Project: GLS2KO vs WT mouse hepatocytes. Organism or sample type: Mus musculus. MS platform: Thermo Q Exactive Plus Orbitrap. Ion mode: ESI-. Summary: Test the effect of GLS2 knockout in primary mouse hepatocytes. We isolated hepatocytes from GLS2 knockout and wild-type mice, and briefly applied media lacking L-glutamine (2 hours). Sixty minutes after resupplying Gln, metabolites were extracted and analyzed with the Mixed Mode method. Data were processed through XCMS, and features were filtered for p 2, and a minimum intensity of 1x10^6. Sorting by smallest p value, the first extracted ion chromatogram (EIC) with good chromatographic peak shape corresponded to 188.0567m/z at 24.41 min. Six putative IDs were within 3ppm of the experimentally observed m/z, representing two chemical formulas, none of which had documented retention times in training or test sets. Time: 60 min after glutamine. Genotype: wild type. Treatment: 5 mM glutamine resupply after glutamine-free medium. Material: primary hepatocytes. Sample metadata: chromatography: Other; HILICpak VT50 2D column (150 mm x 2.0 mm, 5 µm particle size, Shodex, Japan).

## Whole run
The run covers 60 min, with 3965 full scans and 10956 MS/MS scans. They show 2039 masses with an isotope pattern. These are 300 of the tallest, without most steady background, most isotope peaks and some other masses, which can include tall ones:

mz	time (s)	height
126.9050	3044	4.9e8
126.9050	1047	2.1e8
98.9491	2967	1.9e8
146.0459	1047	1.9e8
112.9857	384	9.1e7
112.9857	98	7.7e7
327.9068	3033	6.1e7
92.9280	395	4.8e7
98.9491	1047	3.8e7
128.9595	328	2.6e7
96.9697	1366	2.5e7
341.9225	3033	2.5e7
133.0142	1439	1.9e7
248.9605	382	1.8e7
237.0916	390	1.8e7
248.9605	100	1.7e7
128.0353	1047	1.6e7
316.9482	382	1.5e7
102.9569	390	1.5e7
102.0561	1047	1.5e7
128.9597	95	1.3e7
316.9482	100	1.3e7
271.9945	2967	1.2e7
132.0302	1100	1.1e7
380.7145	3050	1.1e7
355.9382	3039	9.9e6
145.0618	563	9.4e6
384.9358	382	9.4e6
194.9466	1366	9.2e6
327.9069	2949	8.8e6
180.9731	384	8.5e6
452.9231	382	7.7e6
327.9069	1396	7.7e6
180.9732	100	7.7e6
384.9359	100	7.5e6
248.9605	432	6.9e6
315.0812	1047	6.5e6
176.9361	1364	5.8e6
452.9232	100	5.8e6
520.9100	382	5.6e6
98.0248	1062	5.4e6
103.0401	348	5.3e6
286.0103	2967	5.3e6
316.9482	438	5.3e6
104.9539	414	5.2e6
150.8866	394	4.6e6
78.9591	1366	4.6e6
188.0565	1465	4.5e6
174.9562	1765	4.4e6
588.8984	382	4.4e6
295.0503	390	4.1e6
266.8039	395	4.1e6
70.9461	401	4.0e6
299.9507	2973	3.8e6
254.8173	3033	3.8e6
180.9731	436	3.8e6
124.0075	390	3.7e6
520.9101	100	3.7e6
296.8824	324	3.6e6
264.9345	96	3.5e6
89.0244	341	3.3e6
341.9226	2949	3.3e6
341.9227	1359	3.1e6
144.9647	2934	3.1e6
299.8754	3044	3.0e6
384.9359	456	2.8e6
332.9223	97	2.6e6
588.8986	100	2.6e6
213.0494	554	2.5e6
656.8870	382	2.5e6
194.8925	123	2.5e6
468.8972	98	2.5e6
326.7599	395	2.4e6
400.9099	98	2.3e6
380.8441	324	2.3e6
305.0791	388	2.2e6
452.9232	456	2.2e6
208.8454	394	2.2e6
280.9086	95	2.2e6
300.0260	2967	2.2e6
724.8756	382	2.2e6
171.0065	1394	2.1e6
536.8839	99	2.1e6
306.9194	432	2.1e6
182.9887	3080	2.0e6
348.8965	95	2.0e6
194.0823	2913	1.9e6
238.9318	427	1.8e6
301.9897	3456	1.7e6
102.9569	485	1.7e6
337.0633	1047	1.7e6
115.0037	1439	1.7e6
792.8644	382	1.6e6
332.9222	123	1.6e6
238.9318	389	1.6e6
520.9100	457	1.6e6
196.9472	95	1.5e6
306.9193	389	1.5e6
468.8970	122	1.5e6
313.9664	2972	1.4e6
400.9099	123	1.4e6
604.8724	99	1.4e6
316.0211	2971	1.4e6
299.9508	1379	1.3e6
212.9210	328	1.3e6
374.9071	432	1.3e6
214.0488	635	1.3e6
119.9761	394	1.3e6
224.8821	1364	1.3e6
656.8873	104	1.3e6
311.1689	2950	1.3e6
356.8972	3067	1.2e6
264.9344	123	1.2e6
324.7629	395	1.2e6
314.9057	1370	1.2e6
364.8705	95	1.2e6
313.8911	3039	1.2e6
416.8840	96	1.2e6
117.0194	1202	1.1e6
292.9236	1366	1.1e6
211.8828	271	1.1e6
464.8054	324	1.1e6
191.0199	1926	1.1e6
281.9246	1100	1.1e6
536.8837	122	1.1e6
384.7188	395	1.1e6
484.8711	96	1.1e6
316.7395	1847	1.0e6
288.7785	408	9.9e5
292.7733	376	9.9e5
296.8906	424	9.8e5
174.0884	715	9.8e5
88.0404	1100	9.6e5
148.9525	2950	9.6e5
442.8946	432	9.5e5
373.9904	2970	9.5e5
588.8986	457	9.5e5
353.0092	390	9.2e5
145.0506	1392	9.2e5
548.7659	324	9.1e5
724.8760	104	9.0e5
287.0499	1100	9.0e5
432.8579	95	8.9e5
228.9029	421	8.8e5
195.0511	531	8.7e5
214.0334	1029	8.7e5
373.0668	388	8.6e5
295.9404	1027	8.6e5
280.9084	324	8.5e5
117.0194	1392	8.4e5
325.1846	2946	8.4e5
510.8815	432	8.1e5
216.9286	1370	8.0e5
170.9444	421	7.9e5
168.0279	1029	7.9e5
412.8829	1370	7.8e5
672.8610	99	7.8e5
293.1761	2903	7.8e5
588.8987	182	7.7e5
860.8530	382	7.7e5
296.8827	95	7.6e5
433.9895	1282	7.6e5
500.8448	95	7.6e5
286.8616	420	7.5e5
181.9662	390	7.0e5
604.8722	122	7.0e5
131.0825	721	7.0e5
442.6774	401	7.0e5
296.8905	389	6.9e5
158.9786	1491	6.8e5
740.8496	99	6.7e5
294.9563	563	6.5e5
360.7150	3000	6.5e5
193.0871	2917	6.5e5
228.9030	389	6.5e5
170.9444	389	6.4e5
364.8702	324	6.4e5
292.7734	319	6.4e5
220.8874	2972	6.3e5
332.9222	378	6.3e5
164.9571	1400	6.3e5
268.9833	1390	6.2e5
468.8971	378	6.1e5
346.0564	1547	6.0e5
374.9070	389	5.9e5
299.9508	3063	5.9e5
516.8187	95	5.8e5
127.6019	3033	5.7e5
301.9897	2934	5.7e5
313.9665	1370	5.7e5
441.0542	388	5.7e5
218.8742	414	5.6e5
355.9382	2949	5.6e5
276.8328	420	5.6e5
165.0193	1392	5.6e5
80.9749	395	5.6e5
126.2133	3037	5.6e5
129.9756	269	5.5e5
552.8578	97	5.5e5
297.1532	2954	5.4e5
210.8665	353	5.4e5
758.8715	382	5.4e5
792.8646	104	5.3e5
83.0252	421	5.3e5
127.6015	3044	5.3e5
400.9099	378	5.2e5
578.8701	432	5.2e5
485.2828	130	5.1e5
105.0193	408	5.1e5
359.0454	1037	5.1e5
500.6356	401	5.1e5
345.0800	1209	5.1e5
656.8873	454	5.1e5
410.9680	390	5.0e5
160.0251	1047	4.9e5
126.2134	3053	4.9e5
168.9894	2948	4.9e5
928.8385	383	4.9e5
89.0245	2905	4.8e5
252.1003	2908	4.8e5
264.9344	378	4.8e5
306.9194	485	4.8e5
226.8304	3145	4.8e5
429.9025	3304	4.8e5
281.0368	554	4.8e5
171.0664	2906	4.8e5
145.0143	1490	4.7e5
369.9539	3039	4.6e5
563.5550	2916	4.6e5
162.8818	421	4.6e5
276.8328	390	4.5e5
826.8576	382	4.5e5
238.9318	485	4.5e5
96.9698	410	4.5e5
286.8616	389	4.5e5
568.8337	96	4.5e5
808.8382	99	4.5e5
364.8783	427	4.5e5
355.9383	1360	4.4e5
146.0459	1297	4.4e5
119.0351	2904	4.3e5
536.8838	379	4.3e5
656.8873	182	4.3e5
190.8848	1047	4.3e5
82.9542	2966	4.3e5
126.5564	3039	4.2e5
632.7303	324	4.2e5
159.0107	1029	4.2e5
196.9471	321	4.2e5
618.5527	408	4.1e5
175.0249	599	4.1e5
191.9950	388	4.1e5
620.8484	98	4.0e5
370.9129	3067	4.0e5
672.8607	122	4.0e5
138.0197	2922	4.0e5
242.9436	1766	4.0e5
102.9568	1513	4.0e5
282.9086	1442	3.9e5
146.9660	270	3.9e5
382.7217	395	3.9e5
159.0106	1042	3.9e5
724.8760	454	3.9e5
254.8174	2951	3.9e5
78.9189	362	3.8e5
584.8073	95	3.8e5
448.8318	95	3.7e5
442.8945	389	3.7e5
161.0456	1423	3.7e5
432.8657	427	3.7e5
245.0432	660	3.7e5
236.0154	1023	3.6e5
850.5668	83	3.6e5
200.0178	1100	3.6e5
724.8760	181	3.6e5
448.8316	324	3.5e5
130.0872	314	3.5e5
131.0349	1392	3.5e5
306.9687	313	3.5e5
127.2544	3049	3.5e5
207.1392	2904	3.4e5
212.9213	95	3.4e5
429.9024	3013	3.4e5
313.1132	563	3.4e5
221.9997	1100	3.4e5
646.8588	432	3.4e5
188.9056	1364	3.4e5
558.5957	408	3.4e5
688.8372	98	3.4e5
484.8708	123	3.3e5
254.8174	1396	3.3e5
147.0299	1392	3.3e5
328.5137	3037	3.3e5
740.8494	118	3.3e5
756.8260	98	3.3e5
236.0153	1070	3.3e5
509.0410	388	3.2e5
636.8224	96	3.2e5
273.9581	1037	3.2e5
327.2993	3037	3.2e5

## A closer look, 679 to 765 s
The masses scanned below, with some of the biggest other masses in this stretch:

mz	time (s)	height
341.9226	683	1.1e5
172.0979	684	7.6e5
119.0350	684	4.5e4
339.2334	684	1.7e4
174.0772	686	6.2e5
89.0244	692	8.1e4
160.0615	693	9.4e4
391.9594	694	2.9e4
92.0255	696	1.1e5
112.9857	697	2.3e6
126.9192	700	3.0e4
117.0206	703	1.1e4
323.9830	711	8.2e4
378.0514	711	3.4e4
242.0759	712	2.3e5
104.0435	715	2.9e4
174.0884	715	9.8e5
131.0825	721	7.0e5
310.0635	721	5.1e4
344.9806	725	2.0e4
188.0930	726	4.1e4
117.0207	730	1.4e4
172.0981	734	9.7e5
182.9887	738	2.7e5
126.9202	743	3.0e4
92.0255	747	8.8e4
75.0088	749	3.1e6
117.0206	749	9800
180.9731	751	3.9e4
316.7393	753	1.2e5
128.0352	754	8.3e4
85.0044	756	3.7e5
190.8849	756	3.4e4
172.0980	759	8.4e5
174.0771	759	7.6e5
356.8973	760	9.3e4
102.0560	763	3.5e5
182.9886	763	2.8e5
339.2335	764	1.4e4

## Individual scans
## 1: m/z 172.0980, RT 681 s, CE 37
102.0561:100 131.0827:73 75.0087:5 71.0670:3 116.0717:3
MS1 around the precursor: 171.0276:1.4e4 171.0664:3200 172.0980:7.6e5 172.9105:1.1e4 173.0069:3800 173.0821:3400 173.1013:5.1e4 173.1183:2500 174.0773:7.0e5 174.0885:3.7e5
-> Ion C8H14NO3-, likely [M-H]- of C8H15NO3; structure open.
Peak formulas, by exact mass: 102.0561: C4H8NO2- (C4H6O lost); 75.0087: C2H3O3- (C6H11N lost)

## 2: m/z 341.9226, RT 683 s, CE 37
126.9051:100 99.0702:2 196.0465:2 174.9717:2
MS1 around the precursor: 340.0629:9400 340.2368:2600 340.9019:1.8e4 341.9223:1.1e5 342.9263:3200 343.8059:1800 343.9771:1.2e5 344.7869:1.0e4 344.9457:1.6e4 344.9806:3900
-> Likely inorganic or metal-containing ion.

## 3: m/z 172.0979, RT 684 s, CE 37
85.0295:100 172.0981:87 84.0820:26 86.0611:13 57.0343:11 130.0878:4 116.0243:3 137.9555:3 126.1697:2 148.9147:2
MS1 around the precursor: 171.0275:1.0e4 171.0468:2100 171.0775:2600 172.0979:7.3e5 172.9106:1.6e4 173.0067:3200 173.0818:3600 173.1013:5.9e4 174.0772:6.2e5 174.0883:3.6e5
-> Ion C8H14NO3-, likely [M-H]- of C8H15NO3; structure open.
Peak formulas, by exact mass: 172.0981: C8H14NO3- (precursor); 130.0878: C6H12NO2- (C2H2O lost); 86.0611: C4H8NO- (C4H6O2 lost); 85.0295: C4H5O2- (C4H9NO lost); 84.0820: C5H10N- (C3H4O3 lost); 57.0343: C3H5O- (C5H9NO2 lost)
Candidates for C8H15NO3 [M-H]-, with the chance of each: CC(C)(C(=O)O)N1CCOCC1, p=0.33; other, p=0.67

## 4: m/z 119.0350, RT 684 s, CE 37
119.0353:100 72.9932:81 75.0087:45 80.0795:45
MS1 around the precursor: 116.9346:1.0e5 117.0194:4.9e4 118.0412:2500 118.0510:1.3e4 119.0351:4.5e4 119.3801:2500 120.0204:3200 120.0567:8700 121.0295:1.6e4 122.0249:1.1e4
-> Composition C4H7O4-; not identified further.
Peak formulas, by exact mass: 119.0353: C4H7O4- (precursor); 75.0087: C2H3O3- (C2H4O lost); 72.9932: C2HO3- (C2H6O lost)

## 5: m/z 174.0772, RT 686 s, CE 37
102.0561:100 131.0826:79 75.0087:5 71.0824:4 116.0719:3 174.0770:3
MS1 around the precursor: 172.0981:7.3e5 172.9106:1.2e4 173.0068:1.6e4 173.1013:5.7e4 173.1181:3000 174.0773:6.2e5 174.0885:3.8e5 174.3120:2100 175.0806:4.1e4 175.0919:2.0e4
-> Ion C7H12NO4-, likely [M-H]- of C7H13NO4; structure open. Likely class: Carboxylic acids and derivatives.
Peak formulas, by exact mass: 174.0770: C7H12NO4- (precursor); 102.0561: C4H8NO2- (C3H4O2 lost); 75.0087: C2H3O3- (C5H9NO lost)

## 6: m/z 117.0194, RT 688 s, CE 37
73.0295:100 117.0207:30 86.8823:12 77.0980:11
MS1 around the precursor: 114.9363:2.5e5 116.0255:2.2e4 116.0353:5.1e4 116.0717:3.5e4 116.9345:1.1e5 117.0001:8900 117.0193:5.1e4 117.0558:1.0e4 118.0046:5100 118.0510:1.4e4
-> Ion C4H5O4-, likely [M-H]- of C4H6O4; structure open.
Peak formulas, by exact mass: 117.0207: C4H5O4- (precursor); 73.0295: C3H5O2- (CO2 lost)
Candidates for C4H6O4 [M-H]-, with the chance of each: Succinic acid, O=C(O)CCC(=O)O, p=0.41; CC(O)C(=O)C(=O)O, p=0.06; Methylmalonic acid, CC(C(=O)O)C(=O)O, p=0.05; other, p=0.48

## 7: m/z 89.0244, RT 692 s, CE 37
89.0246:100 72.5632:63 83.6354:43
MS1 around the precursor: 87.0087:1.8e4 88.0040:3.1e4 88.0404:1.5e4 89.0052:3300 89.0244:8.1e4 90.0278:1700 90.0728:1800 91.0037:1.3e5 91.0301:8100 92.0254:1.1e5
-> Best ion formula, uncertain: C3H5O3-. This scan alone may not settle the call. Some main peaks are unassigned, so the spectrum may be mixed.

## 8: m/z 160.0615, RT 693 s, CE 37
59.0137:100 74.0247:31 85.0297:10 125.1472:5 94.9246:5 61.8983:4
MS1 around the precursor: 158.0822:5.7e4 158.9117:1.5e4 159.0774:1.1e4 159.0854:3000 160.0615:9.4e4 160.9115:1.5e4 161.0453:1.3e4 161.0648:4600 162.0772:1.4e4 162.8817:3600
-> Composition C6H10NO4-; not identified further.
Peak formulas, by exact mass: 85.0297: C4H5O2- (C2H5NO2 lost); 74.0247: C2H4NO2- (C4H6O2 lost); 59.0137: C2H3O2- (C4H7NO2 lost)

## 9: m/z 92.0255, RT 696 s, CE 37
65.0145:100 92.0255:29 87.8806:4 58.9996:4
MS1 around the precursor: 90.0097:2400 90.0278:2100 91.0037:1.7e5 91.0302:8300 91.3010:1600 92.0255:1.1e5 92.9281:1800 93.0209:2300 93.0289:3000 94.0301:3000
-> Ion C4H2N3-, likely [M-H]- of C4H3N3; structure open.
Peak formulas, by exact mass: 92.0255: C4H2N3- (precursor); 65.0145: C3HN2- (HCN lost)
Candidates for C4H3N3 [M-H]-, with the chance of each: 2-(aminomethylidene)propanedinitrile, N#CC(C#N)=CN, p=0.14; 1H-pyrazole-3-carbonitrile, N#Cc1cc[nH]n1, p=0.04; other, p=0.82

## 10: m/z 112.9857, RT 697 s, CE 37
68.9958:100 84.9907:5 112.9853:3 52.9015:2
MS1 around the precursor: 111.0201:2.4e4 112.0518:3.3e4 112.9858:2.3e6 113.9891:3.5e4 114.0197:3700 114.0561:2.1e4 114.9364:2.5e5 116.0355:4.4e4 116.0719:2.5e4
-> Ion C2F3O2-, likely [M-H]- of C2HF3O2; structure open.
Peak formulas, by exact mass: 112.9853: C2F3O2- (precursor); 84.9907: CF3O- (CO lost); 68.9958: CF3- (CO2 lost)
Candidates for C2HF3O2 [M-H]-, with the chance of each: Trifluoroacetic acid, O=C(O)C(F)(F)F, p=0.49; 2,2-difluoro-2-hydroxyacetyl fluoride, O=C(F)C(O)(F)F, p=0.15; fluoro 2,2-difluoroacetate, O=C(OF)C(F)F, p=0.03; other, p=0.33

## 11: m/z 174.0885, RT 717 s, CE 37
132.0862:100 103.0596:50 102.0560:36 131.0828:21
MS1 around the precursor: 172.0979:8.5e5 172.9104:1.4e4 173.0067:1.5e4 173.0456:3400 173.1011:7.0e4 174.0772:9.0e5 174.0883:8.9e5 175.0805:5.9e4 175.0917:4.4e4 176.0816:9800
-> Best ion formula, uncertain: C6H12N3O3-. Some main peaks are unassigned, so the spectrum may be mixed. The spectrum may be mixed.

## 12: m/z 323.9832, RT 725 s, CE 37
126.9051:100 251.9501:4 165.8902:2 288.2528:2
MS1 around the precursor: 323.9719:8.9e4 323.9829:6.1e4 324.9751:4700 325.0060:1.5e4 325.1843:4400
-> Likely inorganic or metal-containing ion. The spectrum may be mixed.

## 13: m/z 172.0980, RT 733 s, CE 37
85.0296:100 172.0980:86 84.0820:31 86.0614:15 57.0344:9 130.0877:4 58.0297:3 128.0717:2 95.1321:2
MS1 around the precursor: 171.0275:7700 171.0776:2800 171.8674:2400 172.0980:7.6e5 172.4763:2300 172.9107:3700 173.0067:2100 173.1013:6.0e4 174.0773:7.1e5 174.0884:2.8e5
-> Ion C8H14NO3-, likely [M-H]- of C8H15NO3; structure open.
Peak formulas, by exact mass: 172.0980: C8H14NO3- (precursor); 86.0614: C4H8NO- (C4H6O2 lost); 85.0296: C4H5O2- (C4H9NO lost); 84.0820: C5H10N- (C3H4O3 lost); 57.0344: C3H5O- (C5H9NO2 lost)
Candidates for C8H15NO3 [M-H]-, with the chance of each: CC(C)(C(=O)O)N1CCOCC1, p=0.33; other, p=0.67

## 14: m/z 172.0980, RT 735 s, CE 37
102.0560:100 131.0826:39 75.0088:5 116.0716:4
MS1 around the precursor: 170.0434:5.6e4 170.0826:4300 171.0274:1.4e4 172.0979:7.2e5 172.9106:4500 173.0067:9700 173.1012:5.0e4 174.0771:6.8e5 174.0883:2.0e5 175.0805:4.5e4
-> Ion C8H14NO3-, likely [M-H]- of C8H15NO3; structure open.
Peak formulas, by exact mass: 102.0560: C4H8NO2- (C4H6O lost); 75.0088: C2H3O3- (C6H11N lost)

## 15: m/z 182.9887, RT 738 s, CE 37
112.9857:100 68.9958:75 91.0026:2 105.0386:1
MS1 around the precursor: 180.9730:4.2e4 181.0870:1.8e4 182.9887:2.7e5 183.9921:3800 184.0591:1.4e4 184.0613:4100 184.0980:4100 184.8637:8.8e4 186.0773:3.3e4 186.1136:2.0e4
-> Composition C3HF6O2-; not identified further.
Peak formulas, by exact mass: 112.9857: C2F3O2- (CHF3 lost); 68.9958: CF3- (C2HF3O2 lost)

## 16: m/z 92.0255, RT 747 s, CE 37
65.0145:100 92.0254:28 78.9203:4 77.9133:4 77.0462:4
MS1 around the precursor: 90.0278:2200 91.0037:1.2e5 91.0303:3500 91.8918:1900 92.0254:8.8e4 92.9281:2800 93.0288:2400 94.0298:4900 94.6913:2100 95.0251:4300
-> Ion C4H2N3-, likely [M-H]- of C4H3N3; structure open.
Peak formulas, by exact mass: 92.0254: C4H2N3- (precursor); 65.0145: C3HN2- (HCN lost)
Candidates for C4H3N3 [M-H]-, with the chance of each: 2-(aminomethylidene)propanedinitrile, N#CC(C#N)=CN, p=0.14; 1H-pyrazole-3-carbonitrile, N#Cc1cc[nH]n1, p=0.04; other, p=0.82

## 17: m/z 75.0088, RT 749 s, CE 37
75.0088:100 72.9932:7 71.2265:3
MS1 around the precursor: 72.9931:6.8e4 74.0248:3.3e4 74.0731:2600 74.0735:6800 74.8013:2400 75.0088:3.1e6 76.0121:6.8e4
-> Composition C2H3O3-; not identified further. This scan alone may not settle the call.

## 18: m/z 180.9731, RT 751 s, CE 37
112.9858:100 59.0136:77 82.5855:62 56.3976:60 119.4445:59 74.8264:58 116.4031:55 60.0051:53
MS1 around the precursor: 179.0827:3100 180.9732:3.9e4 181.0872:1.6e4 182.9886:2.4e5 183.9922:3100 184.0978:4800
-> Best ion formula, uncertain: C3HF3NaO4-. Another ion of the same compound would help confirm this. Some main peaks are unassigned, so the spectrum may be mixed.

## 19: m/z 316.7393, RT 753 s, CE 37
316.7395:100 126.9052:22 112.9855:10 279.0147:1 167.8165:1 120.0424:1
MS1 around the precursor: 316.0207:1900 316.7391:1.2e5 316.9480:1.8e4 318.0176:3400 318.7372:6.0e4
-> Likely inorganic or metal-containing ion.

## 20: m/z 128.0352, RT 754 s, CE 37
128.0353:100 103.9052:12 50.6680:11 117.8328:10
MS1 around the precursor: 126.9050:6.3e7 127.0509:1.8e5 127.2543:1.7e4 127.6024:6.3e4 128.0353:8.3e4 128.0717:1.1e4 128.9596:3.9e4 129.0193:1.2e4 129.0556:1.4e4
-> Best ion formula, uncertain: C5H6NO3-. This scan alone may not settle the call. The spectrum may be mixed.

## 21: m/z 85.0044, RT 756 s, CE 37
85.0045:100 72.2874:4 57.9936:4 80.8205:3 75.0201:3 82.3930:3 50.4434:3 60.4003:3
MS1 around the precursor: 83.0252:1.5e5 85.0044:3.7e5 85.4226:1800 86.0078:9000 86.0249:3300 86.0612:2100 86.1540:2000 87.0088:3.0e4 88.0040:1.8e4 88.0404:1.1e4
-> Composition C2HN2O2-; not identified further. This scan alone may not settle the call.

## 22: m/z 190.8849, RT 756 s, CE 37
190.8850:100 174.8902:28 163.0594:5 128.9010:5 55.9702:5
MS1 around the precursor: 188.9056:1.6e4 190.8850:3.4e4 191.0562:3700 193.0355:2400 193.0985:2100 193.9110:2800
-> Likely inorganic or metal-containing ion.

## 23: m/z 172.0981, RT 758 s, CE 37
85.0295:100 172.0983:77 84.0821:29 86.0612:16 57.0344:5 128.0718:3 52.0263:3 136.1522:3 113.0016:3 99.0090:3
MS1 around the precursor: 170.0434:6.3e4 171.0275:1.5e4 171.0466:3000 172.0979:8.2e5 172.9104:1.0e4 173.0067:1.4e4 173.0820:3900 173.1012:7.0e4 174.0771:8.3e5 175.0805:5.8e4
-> Ion C8H14NO3-, likely [M-H]- of C8H15NO3; structure open.
Peak formulas, by exact mass: 172.0983: C8H14NO3- (precursor); 86.0612: C4H8NO- (C4H6O2 lost); 85.0295: C4H5O2- (C4H9NO lost); 84.0821: C5H10N- (C3H4O3 lost); 57.0344: C3H5O- (C5H9NO2 lost)
Candidates for C8H15NO3 [M-H]-, with the chance of each: CC(C)(C(=O)O)N1CCOCC1, p=0.33; other, p=0.67

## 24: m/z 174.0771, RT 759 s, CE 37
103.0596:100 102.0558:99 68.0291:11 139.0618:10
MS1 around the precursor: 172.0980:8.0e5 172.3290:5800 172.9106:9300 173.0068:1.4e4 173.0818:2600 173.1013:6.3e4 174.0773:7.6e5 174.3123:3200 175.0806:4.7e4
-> Ion C7H12NO4-, likely [M-H]- of C7H13NO4; structure open. Some main peaks are unassigned, so the spectrum may be mixed.

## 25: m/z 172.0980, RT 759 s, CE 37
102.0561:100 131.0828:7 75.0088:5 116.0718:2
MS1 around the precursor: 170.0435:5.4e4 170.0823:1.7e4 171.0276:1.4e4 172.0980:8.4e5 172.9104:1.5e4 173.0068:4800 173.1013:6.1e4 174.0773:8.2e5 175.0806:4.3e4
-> Ion C8H14NO3-, likely [M-H]- of C8H15NO3; structure open.
Peak formulas, by exact mass: 102.0561: C4H8NO2- (C4H6O lost); 75.0088: C2H3O3- (C6H11N lost)

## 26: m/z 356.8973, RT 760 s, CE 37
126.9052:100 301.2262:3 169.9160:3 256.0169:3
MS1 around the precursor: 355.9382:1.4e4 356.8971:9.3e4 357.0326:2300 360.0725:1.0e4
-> Likely inorganic or metal-containing ion.

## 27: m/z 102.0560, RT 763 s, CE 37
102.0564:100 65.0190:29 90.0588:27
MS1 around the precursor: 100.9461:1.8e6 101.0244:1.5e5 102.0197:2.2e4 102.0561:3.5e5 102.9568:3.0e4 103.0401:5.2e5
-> Composition C4H8NO2-; not identified further. This scan alone may not settle the call.

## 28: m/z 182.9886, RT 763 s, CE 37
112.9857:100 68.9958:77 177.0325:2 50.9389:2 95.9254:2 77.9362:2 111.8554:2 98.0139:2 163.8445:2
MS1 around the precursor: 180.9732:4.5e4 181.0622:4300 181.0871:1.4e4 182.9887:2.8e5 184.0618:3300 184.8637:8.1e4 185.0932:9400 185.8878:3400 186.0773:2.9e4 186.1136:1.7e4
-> Composition C3HF6O2-; not identified further. Likely class: Organooxygen compounds.
Peak formulas, by exact mass: 112.9857: C2F3O2- (CHF3 lost); 68.9958: CF3- (C2HF3O2 lost)

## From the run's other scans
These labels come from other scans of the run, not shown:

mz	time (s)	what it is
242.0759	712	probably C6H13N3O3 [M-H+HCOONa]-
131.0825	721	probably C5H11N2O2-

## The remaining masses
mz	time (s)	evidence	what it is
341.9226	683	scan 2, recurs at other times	probably an inorganic or metal-containing ion (perhaps background, or a peak's tail)
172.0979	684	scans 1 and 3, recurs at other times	probably C8H15NO3 [M-H]- (perhaps background, or a peak's tail)
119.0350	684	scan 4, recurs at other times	C4H7O4- (perhaps background, or a peak's tail)
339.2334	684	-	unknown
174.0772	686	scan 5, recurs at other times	probably C7H13NO4 [M-H]- (perhaps background, or a peak's tail)
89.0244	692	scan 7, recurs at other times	tentatively C3H5O3- (the spectrum may be mixed) (perhaps background, or a peak's tail)
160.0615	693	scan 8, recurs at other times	C6H10NO4- (perhaps background, or a peak's tail)
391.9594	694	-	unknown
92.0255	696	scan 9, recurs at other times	probably C4H3N3 [M-H]- (perhaps background, or a peak's tail)
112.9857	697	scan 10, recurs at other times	probably C2HF3O2 [M-H]- (perhaps background, or a peak's tail)
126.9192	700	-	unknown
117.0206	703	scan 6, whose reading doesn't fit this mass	unknown
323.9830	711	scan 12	probably an inorganic or metal-containing ion
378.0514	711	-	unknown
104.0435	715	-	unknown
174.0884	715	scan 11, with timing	probably [M-H]- of the molecule that gives 242.0759 (C6H13N3O3)
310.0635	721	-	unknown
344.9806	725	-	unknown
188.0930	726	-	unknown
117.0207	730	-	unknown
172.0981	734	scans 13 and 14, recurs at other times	probably C8H15NO3 [M-H]- (perhaps background, or a peak's tail)
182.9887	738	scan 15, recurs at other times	C3HF6O2- (perhaps background, or a peak's tail)
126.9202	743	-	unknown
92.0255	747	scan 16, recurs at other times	probably C4H3N3 [M-H]- (perhaps background, or a peak's tail)
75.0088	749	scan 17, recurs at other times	probably C2H3O3- (perhaps background, or a peak's tail)
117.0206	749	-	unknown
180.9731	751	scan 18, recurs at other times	tentatively C3HF3NaO4- (the spectrum may be mixed) (perhaps background, or a peak's tail)
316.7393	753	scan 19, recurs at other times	probably an inorganic or metal-containing ion (perhaps background, or a peak's tail)
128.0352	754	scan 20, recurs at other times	tentatively C5H6NO3- (the spectrum may be mixed) (perhaps background, or a peak's tail)
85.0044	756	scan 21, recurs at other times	probably C2HN2O2- (perhaps background, or a peak's tail)
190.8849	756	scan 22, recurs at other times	probably an inorganic or metal-containing ion (perhaps background, or a peak's tail)
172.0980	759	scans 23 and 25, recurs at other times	probably C8H15NO3 [M-H]- (perhaps background, or a peak's tail)
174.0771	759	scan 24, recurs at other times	probably C7H13NO4 [M-H]- (the spectrum may be mixed) (perhaps background, or a peak's tail)
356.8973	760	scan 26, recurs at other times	probably an inorganic or metal-containing ion (perhaps background, or a peak's tail)
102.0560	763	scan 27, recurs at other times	probably C4H8NO2- (perhaps background, or a peak's tail)
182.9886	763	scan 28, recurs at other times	C3HF6O2- (perhaps background, or a peak's tail)
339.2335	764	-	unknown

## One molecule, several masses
- At 712 s, 2 masses probably come from one molecule, C6H13N3O3: 242.0759 [M-H+HCOONa]- and 174.0884 [M-H]-.